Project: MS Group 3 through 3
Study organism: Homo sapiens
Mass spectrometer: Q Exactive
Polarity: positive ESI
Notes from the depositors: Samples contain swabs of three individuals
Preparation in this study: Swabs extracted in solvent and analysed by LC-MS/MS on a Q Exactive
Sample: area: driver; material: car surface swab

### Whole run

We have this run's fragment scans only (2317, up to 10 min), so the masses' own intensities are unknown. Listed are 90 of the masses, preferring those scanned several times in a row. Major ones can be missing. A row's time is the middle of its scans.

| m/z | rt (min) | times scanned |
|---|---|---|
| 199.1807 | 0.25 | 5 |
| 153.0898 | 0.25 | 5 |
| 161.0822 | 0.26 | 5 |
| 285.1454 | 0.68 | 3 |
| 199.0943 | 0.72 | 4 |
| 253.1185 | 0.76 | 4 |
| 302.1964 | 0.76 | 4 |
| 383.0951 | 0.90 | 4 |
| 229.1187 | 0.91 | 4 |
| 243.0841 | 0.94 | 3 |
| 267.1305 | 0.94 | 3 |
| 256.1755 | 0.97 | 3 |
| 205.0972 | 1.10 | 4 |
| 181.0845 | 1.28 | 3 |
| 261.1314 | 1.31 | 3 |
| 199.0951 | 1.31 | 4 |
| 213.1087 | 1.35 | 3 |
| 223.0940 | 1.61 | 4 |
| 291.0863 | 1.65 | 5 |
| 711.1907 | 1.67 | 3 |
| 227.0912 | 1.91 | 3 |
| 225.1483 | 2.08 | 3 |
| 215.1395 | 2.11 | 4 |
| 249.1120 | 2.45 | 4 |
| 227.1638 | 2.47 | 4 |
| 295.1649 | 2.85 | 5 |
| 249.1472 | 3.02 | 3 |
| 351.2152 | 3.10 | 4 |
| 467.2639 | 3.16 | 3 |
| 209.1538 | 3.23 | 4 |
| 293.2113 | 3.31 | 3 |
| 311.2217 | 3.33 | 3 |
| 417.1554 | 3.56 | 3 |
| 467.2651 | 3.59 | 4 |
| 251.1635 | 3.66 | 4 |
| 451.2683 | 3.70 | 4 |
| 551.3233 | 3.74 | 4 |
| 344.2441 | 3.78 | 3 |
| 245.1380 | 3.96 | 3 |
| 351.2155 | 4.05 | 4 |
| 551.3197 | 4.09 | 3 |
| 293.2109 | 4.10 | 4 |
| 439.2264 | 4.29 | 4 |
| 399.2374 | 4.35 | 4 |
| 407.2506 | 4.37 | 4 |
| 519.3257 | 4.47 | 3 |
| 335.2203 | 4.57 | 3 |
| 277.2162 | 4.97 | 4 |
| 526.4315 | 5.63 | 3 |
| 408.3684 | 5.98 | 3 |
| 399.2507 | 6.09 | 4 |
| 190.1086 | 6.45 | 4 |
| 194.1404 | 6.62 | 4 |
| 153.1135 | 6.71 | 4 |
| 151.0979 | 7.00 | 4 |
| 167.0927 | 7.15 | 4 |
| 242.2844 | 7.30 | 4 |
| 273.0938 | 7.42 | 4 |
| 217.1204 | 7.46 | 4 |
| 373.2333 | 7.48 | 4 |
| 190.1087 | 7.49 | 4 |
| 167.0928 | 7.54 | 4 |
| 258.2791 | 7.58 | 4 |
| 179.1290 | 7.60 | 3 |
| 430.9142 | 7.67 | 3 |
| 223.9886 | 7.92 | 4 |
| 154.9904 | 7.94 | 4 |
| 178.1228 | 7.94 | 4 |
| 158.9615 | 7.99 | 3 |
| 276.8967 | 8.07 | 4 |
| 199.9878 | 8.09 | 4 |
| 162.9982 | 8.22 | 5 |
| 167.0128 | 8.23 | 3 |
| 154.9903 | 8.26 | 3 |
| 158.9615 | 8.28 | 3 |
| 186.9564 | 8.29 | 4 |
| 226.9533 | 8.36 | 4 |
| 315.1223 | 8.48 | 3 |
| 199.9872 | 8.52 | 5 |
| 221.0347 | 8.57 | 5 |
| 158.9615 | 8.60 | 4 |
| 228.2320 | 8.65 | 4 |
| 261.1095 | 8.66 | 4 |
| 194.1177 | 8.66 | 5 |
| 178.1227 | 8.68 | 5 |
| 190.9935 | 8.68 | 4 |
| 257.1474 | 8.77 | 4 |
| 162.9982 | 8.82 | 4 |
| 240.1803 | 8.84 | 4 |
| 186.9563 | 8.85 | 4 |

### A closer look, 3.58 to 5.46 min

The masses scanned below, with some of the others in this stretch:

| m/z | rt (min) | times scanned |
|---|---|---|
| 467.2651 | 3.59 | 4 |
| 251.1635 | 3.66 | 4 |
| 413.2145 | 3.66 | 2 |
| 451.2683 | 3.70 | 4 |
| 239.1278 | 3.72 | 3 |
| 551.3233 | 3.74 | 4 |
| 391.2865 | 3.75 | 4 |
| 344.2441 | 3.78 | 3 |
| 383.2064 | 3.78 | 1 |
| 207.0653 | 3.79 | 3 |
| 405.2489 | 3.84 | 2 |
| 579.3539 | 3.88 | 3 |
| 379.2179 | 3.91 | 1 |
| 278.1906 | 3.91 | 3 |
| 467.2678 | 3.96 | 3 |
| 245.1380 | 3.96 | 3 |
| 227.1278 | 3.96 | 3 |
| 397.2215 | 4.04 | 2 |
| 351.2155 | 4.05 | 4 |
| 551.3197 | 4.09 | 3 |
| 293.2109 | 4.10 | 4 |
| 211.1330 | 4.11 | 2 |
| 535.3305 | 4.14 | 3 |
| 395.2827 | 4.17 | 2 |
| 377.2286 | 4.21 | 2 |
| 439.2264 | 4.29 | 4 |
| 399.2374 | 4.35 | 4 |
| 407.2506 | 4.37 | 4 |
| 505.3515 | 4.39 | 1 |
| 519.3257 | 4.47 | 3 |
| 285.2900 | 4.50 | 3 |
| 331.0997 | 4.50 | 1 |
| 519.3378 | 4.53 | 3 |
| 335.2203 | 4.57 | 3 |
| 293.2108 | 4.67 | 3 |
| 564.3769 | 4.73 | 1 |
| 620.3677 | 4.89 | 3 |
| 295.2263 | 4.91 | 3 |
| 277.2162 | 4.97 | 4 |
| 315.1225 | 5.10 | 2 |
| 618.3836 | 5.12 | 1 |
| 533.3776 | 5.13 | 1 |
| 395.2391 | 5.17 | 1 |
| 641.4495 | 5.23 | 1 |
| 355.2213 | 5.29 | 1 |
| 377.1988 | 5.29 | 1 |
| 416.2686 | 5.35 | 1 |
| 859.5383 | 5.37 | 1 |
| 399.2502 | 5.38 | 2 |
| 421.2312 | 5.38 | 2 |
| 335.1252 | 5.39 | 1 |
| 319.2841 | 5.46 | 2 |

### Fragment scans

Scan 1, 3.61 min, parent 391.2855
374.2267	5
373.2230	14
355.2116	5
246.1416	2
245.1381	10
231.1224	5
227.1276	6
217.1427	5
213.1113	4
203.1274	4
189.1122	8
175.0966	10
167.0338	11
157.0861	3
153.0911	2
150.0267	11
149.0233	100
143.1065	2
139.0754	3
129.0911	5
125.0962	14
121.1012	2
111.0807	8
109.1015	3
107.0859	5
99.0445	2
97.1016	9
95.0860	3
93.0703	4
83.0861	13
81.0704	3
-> Tentative composition C24H39O4+. Class: Benzene and substituted derivatives.
Peak formulas, by exact mass:
83.0861 C6H11+
97.1016 C7H13+
107.0859 C8H11+
111.0807 C7H11O+
125.0962 C8H13O+
129.0911 C7H13O2+
149.0233 C8H5O3+
167.0338 C8H7O4+
175.0966 C8H15O4+
189.1122 C9H17O4+
203.1274 C10H19O4+
227.1276 C12H19O4+

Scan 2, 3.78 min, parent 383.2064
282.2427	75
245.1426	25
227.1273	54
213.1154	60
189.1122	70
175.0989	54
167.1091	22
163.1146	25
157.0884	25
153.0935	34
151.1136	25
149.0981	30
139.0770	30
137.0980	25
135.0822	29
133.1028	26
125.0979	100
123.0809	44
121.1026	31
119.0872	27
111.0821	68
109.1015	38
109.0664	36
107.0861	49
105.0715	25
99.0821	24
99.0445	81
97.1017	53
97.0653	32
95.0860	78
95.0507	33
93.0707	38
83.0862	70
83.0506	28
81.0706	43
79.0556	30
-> Small ions: 109.1015 C8H13+, 107.0861 C8H11+, 99.0445 C5H7O2+, 97.1017 C7H13+, 97.0653 C6H9O+, 95.0860 C7H11+, 93.0707 C7H9+, 83.0862 C6H11+, 81.0706 C6H9+.

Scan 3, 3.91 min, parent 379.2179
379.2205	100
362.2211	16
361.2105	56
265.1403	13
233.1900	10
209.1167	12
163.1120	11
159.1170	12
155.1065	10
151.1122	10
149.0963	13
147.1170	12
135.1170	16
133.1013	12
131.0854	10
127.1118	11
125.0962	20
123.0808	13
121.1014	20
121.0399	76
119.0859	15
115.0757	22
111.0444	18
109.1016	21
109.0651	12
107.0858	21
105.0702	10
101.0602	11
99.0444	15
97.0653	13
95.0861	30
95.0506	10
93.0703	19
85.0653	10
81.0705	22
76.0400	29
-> Small ions: 163.1120 C11H15O+, 159.1170 C12H15+, 151.1122 C10H15O+, 149.0963 C10H13O+, 147.1170 C11H15+, 135.1170 C10H15+, 133.1013 C10H13+, 131.0854 C10H11+, 127.1118 C8H15O+, 125.0962 C8H13O+, 121.1014 C9H13+, 119.0859 C9H11+, 115.0757 C6H11O2+, 111.0444 C6H7O2+, 109.1016 C8H13+, 109.0651 C7H9O+, 107.0858 C8H11+, 105.0702 C8H9+, 101.0602 C5H9O2+, 99.0444 C5H7O2+, 97.0653 C6H9O+, 95.0861 C7H11+, 93.0703 C7H9+, 85.0653 C5H9O+, 81.0705 C6H9+, 76.0400 C2H6NO2+.

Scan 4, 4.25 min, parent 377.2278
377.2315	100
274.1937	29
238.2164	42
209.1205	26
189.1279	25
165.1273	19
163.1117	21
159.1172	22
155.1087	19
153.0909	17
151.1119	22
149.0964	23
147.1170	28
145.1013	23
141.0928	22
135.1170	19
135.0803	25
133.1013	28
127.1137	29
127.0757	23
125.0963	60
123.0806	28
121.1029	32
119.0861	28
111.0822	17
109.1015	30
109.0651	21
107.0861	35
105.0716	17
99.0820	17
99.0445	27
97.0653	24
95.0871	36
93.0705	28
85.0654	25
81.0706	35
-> Small ions: 159.1172 C12H15+, 151.1119 C10H15O+, 149.0964 C10H13O+, 147.1170 C11H15+, 145.1013 C11H13+, 135.1170 C10H15+, 133.1013 C10H13+, 127.0757 C7H11O2+, 125.0963 C8H13O+, 119.0861 C9H11+, 109.1015 C8H13+, 109.0651 C7H9O+, 107.0861 C8H11+, 99.0445 C5H7O2+, 97.0653 C6H9O+, 93.0705 C7H9+, 85.0654 C5H9O+, 81.0706 C6H9+.

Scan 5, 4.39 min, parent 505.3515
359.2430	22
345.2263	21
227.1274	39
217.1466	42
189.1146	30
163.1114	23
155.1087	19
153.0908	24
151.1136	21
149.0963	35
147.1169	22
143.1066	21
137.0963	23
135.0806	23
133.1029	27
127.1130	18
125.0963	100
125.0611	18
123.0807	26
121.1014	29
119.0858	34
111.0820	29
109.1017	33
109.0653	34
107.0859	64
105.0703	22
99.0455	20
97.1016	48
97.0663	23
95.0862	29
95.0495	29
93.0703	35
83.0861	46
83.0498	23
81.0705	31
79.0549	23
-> Small ions: 149.0963 C10H13O+, 147.1169 C11H15+, 143.1066 C8H15O2+, 137.0963 C9H13O+, 135.0806 C9H11O+, 125.0963 C8H13O+, 121.1014 C9H13+, 119.0858 C9H11+, 109.1017 C8H13+, 109.0653 C7H9O+, 107.0859 C8H11+, 105.0703 C8H9+, 97.1016 C7H13+, 95.0862 C7H11+, 95.0495 C6H7O+, 93.0703 C7H9+, 83.0861 C6H11+, 83.0498 C5H7O+, 81.0705 C6H9+, 79.0549 C6H7+. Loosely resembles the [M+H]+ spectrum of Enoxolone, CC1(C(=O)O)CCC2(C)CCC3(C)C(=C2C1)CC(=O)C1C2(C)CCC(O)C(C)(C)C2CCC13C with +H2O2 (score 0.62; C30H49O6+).

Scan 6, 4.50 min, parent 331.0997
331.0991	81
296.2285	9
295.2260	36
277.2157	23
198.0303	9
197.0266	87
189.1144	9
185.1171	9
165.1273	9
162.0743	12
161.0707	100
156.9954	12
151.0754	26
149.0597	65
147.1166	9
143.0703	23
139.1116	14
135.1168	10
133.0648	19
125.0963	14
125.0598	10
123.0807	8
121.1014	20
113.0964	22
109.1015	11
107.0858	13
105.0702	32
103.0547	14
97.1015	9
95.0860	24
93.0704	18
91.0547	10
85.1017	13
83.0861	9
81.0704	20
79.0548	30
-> The ion is C18H19O4S+.
Peak formulas, by exact mass:
79.0548 C6H7+
81.0704 C6H9+
83.0861 C6H11+
85.1017 C6H13+
91.0547 C7H7+
93.0704 C7H9+
95.0860 C7H11+
97.1015 C7H13+
103.0547 C8H7+
105.0702 C8H9+
107.0858 C8H11+
109.1015 C8H13+
113.0964 C7H13O+
121.1014 C9H13+
125.0598 C7H9O2+
125.0963 C8H13O+
133.0648 C9H9O+
135.1168 C10H15+
143.0703 C7H11O3+
147.1166 C11H15+
149.0597 C9H9O2+
151.0754 C9H11O2+
156.9954 C6H5O3S+
197.0266 C9H9O3S+
331.0991 C18H19O4S+ precursor

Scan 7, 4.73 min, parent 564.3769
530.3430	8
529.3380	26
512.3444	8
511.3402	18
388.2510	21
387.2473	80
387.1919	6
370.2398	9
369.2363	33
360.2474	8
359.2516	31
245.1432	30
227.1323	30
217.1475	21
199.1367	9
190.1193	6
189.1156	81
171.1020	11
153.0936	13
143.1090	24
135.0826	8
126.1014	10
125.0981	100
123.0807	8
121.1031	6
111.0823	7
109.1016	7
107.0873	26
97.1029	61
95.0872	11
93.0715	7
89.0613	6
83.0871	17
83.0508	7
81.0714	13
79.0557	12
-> Tentative composition C28H54NO10+. This scan alone may not settle the call.

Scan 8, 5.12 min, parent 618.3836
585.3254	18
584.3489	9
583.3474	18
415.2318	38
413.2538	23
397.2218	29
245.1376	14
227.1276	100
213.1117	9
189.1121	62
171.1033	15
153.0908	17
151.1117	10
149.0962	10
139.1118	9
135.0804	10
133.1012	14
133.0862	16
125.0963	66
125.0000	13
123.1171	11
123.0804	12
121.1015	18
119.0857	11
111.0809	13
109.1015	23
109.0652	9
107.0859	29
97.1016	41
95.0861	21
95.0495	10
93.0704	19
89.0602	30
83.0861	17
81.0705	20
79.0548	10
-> Tentative composition C31H56NO11+.
Peak formulas, by exact mass:
79.0548 C6H7+
81.0705 C6H9+
83.0861 C6H11+
89.0602 C4H9O2+
93.0704 C7H9+
95.0495 C6H7O+
95.0861 C7H11+
97.1016 C7H13+
107.0859 C8H11+
109.0652 C7H9O+
109.1015 C8H13+
111.0809 C7H11O+
119.0857 C9H11+
121.1015 C9H13+
123.1171 C9H15+
125.0963 C8H13O+
133.0862 C6H13O3+
133.1012 C10H13+
135.0804 C9H11O+
139.1118 C9H15O+
149.0962 C10H13O+
151.1117 C10H15O+
153.0908 C9H13O2+
189.1121 C9H17O4+
213.1117 C11H17O4+
227.1276 C12H19O4+
397.2218 C21H33O7+
413.2538 C22H37O7+
415.2318 C21H35O8+
583.3474 C31H51O10+ (loss of H2O + NH3)

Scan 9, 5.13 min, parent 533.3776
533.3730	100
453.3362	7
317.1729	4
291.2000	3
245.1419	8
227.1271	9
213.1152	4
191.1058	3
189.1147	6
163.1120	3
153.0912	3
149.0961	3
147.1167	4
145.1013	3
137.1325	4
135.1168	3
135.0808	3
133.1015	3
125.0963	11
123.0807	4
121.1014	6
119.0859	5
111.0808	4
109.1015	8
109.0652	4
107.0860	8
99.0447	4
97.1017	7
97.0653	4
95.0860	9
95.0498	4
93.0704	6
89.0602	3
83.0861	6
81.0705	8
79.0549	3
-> Small ions: 163.1120 C11H15O+, 149.0961 C10H13O+, 147.1167 C11H15+, 145.1013 C11H13+, 137.1325 C10H17+, 135.1168 C10H15+, 135.0808 C9H11O+, 133.1015 C10H13+, 125.0963 C8H13O+, 121.1014 C9H13+, 119.0859 C9H11+, 111.0808 C7H11O+, 109.1015 C8H13+, 109.0652 C7H9O+, 107.0860 C8H11+, 99.0447 C5H7O2+, 97.1017 C7H13+, 97.0653 C6H9O+, 95.0860 C7H11+, 95.0498 C6H7O+, 93.0704 C7H9+, 89.0602 C4H9O2+, 83.0861 C6H11+, 81.0705 C6H9+, 79.0549 C6H7+.

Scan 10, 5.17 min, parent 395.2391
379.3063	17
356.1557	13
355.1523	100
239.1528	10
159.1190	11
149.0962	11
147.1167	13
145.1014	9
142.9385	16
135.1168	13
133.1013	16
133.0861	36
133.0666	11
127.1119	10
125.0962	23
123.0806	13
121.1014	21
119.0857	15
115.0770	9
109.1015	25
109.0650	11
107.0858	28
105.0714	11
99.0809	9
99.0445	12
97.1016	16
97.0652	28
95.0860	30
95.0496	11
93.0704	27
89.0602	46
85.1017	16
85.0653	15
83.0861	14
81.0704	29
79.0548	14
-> Small ions: 149.0962 C10H13O+, 147.1167 C11H15+, 145.1014 C11H13+, 135.1168 C10H15+, 133.1013 C10H13+, 133.0861 C6H13O3+, 127.1119 C8H15O+, 125.0962 C8H13O+, 121.1014 C9H13+, 119.0857 C9H11+, 109.1015 C8H13+, 109.0650 C7H9O+, 107.0858 C8H11+, 99.0809 C6H11O+, 99.0445 C5H7O2+, 97.1016 C7H13+, 97.0652 C6H9O+, 95.0860 C7H11+, 95.0496 C6H7O+, 93.0704 C7H9+, 89.0602 C4H9O2+, 85.1017 C6H13+, 85.0653 C5H9O+, 83.0861 C6H11+, 81.0704 C6H9+, 79.0548 C6H7+.

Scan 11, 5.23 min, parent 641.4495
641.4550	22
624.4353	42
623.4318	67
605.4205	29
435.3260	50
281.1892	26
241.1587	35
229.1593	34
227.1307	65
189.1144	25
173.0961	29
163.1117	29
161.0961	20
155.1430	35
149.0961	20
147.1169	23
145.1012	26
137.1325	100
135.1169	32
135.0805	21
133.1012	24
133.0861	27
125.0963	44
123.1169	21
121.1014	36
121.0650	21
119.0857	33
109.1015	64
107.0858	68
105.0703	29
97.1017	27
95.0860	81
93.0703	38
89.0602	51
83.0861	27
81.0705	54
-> Small ions: 149.0961 C10H13O+, 147.1169 C11H15+, 145.1012 C11H13+, 137.1325 C10H17+, 135.1169 C10H15+, 135.0805 C9H11O+, 133.1012 C10H13+, 133.0861 C6H13O3+, 125.0963 C8H13O+, 123.1169 C9H15+, 121.1014 C9H13+, 121.0650 C8H9O+, 119.0857 C9H11+, 109.1015 C8H13+, 107.0858 C8H11+, 105.0703 C8H9+, 97.1017 C7H13+, 95.0860 C7H11+, 93.0703 C7H9+, 89.0602 C4H9O2+, 83.0861 C6H11+, 81.0705 C6H9+.

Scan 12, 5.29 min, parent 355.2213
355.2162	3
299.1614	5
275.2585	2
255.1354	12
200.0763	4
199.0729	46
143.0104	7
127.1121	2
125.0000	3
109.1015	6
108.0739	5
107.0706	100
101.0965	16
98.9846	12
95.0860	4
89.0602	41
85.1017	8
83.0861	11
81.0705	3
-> Small ions: 109.1015 C8H13+, 107.0706 C4H11O3+, 101.0965 C6H13O+, 89.0602 C4H9O2+, 85.1017 C6H13+, 83.0861 C6H11+.

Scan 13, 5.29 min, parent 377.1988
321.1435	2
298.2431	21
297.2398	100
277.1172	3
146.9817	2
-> C16H34NaO6S+; most likely C16H34O6S as [M+Na]+. No structure assigned.
Peak formulas, by exact mass:
297.2398 C16H34NaO3+ (loss of SO3)
Candidates for C16H34O6S [M+Na]+, with the chance of each:
2-(2-dodecoxyethoxy)ethyl hydrogen sulfate, CCCCCCCCCCCCOCCOCCOS(=O)(=O)O (45%)
other (55%)

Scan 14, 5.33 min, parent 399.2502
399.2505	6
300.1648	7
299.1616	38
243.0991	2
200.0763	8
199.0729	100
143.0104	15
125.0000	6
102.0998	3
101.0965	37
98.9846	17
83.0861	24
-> [M+H]+, C18H39O7P, CCCCOCCOP(=O)(OCCOCCCC)OCCOCCCC, Tri(butoxyethyl)phosphate [level 2]. Belongs to Organic phosphoric acids and derivatives.
Peak formulas, by exact mass:
83.0861 C6H11+
98.9846 H4O4P+
101.0965 C6H13O+
125.0000 C2H6O4P+
143.0104 C2H8O5P+
199.0729 C6H16O5P+
243.0991 C8H20O6P+
299.1616 C12H28O6P+
399.2505 C18H40O7P+ precursor

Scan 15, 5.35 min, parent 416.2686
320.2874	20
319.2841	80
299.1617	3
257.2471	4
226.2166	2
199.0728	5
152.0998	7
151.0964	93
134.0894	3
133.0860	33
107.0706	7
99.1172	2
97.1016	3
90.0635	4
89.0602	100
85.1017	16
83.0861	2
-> Likely 2-[2-(2-dodecoxyethoxy)ethoxy]ethyl hydrogen sulfate, CCCCCCCCCCCCOCCOCCOCCOS(=O)(=O)O or a close isomer (C18H38O7S, [M+NH4]+). Class: Organic sulfuric acids and derivatives.
Peak formulas, by exact mass:
85.1017 C6H13+
89.0602 C4H9O2+
107.0706 C4H11O3+
133.0860 C6H13O3+
151.0964 C6H15O4+
257.2471 C16H33O2+
319.2841 C18H39O4+ (loss of H3NO3S)

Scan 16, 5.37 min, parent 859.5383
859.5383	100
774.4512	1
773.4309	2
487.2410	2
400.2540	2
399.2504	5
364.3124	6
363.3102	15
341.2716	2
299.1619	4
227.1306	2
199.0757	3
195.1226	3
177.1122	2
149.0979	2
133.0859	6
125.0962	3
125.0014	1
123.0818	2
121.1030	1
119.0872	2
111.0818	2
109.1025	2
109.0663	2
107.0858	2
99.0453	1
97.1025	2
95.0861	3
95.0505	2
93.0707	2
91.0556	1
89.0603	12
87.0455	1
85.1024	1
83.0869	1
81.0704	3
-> [M+Na]+ of C43H80O15; a weak lead is CCCCCCCCCc1ccc(OCCOCCOCCOCCOCCOCCOCCOCCOCCOCCOCCOCCOCCOCCO)cc1 or something close to it. Another ion of the same compound would help confirm this.
Peak formulas, by exact mass:
81.0704 C6H9+
89.0603 C4H9O2+
93.0707 C7H9+
95.0861 C7H11+
107.0858 C8H11+
125.0962 C8H13O+
133.0859 C6H13O3+
177.1122 C8H17O4+
195.1226 C8H19O5+
199.0757 C13H11O2+
363.3102 C20H43O5+
487.2410 C20H39O13+
773.4309 C37H66NaO15+ (loss of C6H14)
859.5383 C43H80NaO15+ precursor

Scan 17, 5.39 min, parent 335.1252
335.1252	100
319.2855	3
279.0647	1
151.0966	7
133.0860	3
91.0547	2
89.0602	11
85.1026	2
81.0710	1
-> Likely Benzyl butyl phthalate, CCCCOC(=O)c1ccccc1C(=O)OCc1ccccc1 or a close isomer (C19H20O4, [M+Na]+). Class: Benzene and substituted derivatives. Another ion of the same compound would help confirm this.
Peak formulas, by exact mass:
91.0547 C7H7+
335.1252 C19H20NaO4+ precursor

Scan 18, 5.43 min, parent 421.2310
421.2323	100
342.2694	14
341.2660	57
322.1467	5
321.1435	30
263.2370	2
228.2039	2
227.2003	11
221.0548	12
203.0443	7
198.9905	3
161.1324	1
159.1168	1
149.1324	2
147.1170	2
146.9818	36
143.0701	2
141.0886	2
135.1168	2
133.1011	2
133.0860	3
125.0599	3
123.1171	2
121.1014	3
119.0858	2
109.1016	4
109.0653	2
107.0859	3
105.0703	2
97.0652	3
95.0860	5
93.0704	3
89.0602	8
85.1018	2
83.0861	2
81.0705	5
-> Comes out with scan 14, and together they fit one molecule, C18H39O7P, as [M+H]+ there and [M+Na]+ here. [M+Na]+ of C18H39O7P, probably Tri(butoxyethyl)phosphate, CCCCOCCOP(=O)(OCCOCCCC)OCCOCCCC. Class: Organic phosphoric acids and derivatives.
Peak formulas, by exact mass:
81.0705 C6H9+
89.0602 C4H9O2+
93.0704 C7H9+
95.0860 C7H11+
97.0652 C6H9O+
107.0859 C8H11+
109.1016 C8H13+
119.0858 C9H11+
121.1014 C9H13+
125.0599 C7H9O2+
133.0860 C6H13O3+
146.9818 C2H5NaO4P+
203.0443 C6H13NaO4P+
221.0548 C6H15NaO5P+
227.2003 C14H27O2+
321.1435 C12H27NaO6P+
341.2660 C18H38NaO4+ (loss of HPO3)
421.2323 C18H39NaO7P+ precursor
Candidates for C18H39O7P [M+Na]+, with the chance of each:
Tri(butoxyethyl)phosphate, CCCCOCCOP(=O)(OCCOCCCC)OCCOCCCC (83%)
other (17%)

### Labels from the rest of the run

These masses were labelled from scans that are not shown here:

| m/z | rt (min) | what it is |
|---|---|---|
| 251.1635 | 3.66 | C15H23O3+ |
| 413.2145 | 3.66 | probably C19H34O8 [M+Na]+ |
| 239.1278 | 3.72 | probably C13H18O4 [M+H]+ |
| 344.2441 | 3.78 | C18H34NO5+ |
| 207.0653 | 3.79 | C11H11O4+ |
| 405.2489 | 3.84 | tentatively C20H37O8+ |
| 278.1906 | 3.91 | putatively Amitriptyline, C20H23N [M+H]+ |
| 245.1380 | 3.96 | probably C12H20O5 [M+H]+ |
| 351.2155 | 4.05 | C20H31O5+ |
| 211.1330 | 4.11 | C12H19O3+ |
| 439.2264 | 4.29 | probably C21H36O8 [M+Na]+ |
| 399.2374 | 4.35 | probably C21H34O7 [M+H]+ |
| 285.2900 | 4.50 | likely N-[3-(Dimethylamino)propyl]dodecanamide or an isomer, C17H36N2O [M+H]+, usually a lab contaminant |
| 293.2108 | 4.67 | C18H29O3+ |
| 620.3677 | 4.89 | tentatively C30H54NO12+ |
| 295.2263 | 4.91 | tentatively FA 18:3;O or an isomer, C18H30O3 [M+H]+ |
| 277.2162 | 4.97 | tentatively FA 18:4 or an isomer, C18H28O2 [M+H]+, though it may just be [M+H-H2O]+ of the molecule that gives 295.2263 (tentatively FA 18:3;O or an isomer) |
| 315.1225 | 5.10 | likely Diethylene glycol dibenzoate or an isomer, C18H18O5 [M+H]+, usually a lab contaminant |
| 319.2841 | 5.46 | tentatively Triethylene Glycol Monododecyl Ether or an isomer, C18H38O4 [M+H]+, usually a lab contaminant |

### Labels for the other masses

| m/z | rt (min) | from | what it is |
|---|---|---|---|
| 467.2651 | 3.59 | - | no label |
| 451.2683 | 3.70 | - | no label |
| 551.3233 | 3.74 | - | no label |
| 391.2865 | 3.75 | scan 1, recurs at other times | tentatively C24H39O4+ (perhaps background, or a peak's tail) |
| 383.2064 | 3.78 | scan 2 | no label |
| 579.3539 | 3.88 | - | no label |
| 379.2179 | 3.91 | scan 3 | no label |
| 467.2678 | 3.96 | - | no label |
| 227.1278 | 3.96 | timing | probably [M+H-H2O]+ of the molecule that gives 245.1380 (C12H20O5) |
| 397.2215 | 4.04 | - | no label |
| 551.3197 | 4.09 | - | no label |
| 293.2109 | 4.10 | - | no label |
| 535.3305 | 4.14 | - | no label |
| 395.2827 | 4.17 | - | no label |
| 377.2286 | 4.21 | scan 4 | no label |
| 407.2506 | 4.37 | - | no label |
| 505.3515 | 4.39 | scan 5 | no label |
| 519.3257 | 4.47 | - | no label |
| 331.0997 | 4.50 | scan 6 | C18H19O4S+ |
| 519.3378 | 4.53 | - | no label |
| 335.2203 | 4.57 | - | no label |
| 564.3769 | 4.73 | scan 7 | tentatively C28H54NO10+ |
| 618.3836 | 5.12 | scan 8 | tentatively C31H56NO11+ |
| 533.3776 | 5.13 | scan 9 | no label |
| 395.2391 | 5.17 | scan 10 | no label |
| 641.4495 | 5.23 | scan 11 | no label |
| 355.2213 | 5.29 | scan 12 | no label |
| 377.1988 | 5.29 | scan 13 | probably C16H34O6S [M+Na]+ |
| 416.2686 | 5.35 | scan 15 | likely 2-[2-(2-dodecoxyethoxy)ethoxy]ethyl hydrogen sulfate or an isomer, C18H38O7S [M+NH4]+, usually a lab contaminant |
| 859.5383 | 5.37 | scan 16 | tentatively CCCCCCCCCc1ccc(OCCOCCOCCOCCOCCOCCOCCOCCOCCOCCOCCOCCOCCOCCO)cc1 or an isomer, C43H80O15 [M+Na]+, usually a lab contaminant |
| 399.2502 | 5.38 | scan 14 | putatively Tri(butoxyethyl)phosphate, C18H39O7P [M+H]+, usually a lab contaminant |
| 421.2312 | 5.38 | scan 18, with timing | probably [M+Na]+ of the molecule that gives 399.2502 (putatively Tri(butoxyethyl)phosphate), usually a lab contaminant |
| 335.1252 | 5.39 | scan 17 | likely Benzyl butyl phthalate or an isomer, C19H20O4 [M+Na]+, usually a lab contaminant |

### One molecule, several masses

- At 3.96 min, 2 masses probably come from one molecule, C12H20O5: 245.1380 [M+H]+ and 227.1278 [M+H-H2O]+.
- At 5.38 min, 2 masses probably come from one molecule, putatively Tri(butoxyethyl)phosphate (C18H39O7P), usually a lab contaminant: 399.2502 [M+H]+ and 421.2312 [M+Na]+.